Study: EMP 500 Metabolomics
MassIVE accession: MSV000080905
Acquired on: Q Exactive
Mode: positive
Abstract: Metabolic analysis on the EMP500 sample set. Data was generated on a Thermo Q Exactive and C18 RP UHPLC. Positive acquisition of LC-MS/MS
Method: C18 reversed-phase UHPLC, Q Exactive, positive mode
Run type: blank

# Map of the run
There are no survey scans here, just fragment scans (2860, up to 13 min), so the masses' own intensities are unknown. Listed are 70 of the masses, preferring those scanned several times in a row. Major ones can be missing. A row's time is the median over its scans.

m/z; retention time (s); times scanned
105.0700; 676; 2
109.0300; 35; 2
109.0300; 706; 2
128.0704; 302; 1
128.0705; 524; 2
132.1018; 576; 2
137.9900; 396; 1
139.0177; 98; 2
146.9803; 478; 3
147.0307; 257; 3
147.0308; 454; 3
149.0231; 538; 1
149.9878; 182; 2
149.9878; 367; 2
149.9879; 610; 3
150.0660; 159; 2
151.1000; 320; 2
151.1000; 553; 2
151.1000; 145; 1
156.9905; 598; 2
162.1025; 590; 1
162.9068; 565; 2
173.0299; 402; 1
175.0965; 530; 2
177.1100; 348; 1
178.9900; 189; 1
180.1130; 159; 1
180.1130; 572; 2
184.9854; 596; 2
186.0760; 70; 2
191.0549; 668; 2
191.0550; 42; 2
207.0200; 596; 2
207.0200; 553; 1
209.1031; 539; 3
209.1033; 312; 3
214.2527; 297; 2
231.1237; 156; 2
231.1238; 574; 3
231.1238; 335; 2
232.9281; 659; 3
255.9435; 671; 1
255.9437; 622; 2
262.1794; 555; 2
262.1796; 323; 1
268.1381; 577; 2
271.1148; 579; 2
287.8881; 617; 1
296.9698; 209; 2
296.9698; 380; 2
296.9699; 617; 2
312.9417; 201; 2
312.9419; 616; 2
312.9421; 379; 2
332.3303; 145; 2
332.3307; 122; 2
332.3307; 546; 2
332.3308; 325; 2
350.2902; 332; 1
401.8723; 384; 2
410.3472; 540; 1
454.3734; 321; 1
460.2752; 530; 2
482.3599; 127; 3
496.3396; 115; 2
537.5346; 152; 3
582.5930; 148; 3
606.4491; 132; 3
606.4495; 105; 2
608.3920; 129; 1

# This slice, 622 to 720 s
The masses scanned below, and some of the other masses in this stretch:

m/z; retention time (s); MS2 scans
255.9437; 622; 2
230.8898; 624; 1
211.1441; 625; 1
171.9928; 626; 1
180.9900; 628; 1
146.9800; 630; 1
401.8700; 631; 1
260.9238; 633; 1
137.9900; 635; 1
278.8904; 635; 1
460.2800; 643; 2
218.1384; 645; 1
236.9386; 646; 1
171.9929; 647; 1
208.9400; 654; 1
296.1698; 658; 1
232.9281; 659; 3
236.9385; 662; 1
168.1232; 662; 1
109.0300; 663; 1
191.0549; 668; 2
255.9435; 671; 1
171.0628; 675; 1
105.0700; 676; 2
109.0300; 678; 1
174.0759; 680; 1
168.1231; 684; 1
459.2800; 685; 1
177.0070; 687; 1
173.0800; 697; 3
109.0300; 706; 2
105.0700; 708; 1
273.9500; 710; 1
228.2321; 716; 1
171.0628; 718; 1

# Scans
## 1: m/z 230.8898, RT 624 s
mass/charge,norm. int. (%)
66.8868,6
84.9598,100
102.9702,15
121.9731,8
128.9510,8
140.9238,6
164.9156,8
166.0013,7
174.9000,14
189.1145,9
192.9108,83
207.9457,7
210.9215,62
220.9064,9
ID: Likely inorganic or metal-containing ion. Confidence 0.80.

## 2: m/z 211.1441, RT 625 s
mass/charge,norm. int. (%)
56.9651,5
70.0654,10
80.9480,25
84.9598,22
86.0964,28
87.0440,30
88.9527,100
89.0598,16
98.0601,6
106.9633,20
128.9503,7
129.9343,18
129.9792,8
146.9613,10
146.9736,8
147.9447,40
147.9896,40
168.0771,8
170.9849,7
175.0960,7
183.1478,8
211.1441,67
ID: Fragments: 87.0440 C4H7O2+, 86.0964 C5H12N+, 70.0654 C4H8N+. Ion formula C11H19N2O2+; adduct and structure open. Much of the strong signal is not assigned to this ion.

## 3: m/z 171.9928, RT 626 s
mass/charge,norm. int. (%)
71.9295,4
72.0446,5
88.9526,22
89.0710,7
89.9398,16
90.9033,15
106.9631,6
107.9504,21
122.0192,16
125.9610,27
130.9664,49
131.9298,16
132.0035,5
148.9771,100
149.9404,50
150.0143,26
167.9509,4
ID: Likely inorganic or metal-containing ion. Confidence 0.80.

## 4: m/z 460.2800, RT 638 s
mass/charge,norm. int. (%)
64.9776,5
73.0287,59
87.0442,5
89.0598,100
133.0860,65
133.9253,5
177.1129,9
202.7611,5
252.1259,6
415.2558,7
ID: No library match. Candidate ion formulas, none certain: C25H38N3O5+ 0.37. By mass alone: 133.0860 C6H13O3+, 89.0598 C4H9O2+, 87.0442 C4H7O2+, 73.0287 C3H5O2+.

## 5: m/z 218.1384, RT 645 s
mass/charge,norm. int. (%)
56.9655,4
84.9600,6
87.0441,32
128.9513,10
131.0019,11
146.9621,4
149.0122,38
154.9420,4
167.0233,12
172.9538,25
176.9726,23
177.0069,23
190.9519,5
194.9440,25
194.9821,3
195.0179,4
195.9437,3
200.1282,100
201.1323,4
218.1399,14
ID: Tentative composition C10H20NO4+. This spectrum alone may not be enough to confirm it.

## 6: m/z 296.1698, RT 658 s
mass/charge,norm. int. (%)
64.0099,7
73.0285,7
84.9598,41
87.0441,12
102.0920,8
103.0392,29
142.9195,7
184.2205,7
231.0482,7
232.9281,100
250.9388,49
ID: Tentative composition C12H26NO7+. Much of the strong signal is not assigned to this ion.

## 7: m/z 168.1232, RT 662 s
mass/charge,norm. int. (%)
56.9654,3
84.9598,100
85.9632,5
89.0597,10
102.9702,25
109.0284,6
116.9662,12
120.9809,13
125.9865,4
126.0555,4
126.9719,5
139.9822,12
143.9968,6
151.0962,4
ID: Likely formula C6H14O4 ([M+NH4]+, ion C6H18NO4+). Much of the strong signal is not assigned to this ion.

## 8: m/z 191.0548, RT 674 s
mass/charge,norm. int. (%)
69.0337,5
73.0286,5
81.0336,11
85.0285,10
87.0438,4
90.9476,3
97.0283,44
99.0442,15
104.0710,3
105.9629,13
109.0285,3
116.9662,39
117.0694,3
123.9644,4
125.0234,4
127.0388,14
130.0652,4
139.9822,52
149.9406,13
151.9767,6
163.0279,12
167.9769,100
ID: Tentative composition C7H11O6+. This spectrum alone may not be enough to confirm it. Much of the strong signal is not assigned to this ion.

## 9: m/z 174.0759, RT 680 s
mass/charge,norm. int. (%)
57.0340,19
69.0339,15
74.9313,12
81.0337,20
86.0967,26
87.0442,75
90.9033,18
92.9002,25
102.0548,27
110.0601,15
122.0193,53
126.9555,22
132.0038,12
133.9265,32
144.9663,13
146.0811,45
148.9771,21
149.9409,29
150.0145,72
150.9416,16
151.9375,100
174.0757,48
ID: Tentative composition C7H12NO4+. This spectrum alone may not be enough to confirm it. Much of the strong signal is not assigned to this ion.

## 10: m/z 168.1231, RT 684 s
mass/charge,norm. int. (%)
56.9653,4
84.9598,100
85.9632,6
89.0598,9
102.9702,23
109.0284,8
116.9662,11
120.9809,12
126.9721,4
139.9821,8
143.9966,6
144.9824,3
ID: Likely formula C6H14O4 ([M+NH4]+, ion C6H18NO4+). Much of the strong signal is not assigned to this ion.

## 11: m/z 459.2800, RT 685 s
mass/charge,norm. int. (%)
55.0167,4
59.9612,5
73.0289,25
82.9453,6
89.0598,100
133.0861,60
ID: [M+H]+ of C20H42O11, probably decaethylene glycol, OCCOCCOCCOCCOCCOCCOCCOCCOCCOCCO. Confidence 0.90. Likely class: Organooxygen compounds.
Chance of each structure for C20H42O11 [M+H]+: 90% decaethylene glycol, OCCOCCOCCOCCOCCOCCOCCOCCOCCOCCO | 10% none of these

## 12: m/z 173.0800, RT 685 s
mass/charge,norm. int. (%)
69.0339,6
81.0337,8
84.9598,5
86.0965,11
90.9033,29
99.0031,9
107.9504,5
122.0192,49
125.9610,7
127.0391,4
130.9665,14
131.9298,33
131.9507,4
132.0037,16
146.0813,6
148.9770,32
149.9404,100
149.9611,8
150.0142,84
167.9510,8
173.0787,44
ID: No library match. Formula: undetermined. By mass alone: 81.0337 C5H5O+, 69.0339 C4H5O+.

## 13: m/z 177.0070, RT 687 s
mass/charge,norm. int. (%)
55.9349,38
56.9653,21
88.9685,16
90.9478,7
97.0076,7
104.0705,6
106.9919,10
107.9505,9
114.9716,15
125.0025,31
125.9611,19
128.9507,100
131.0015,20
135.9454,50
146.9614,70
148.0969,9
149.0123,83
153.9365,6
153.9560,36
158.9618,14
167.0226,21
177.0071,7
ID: Reads as iron adduct ion (FeC2H9N4O2+). Confidence 0.91.

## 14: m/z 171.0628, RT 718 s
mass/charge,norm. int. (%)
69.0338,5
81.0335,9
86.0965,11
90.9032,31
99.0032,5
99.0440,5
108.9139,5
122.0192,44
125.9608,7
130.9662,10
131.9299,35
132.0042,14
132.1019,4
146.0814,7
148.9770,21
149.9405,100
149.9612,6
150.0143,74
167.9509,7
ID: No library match. Formula: undetermined.

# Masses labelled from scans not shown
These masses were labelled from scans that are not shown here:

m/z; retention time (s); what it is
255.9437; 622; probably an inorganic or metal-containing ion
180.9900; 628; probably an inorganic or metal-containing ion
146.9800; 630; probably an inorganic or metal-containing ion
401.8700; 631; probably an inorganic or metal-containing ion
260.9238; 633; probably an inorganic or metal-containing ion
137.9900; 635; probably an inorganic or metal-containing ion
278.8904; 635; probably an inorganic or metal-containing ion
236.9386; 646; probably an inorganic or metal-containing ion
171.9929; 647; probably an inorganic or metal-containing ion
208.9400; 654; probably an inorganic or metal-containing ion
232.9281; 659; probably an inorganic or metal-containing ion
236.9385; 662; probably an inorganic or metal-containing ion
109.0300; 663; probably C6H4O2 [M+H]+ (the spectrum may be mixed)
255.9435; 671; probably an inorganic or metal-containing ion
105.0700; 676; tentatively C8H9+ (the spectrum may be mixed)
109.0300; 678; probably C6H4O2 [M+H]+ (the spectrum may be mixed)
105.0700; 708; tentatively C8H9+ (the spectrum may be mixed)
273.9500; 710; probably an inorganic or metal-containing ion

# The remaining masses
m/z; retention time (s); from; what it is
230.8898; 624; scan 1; probably an inorganic or metal-containing ion
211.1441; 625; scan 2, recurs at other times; probably C11H19N2O2+ (the spectrum may be mixed) (perhaps background, or a peak's tail)
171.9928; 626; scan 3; probably an inorganic or metal-containing ion
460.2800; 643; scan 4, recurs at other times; no label (perhaps background, or a peak's tail)
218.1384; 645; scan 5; tentatively C10H20NO4+
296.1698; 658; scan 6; tentatively C12H26NO7+ (the spectrum may be mixed)
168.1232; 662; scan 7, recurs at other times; probably C6H14O4 [M+NH4]+ (the spectrum may be mixed) (perhaps background, or a peak's tail)
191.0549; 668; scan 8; tentatively C7H11O6+ (the spectrum may be mixed)
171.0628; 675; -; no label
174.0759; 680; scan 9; tentatively C7H12NO4+ (the spectrum may be mixed)
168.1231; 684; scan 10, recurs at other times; probably C6H14O4 [M+NH4]+ (the spectrum may be mixed) (perhaps background, or a peak's tail)
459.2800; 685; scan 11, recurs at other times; likely decaethylene glycol, C20H42O11 [M+H]+, usually a lab contaminant (perhaps background, or a peak's tail)
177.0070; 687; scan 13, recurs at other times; probably an iron adduct ion (perhaps background, or a peak's tail)
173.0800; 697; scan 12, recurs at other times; no label (perhaps background, or a peak's tail)
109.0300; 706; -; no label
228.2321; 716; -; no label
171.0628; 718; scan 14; no label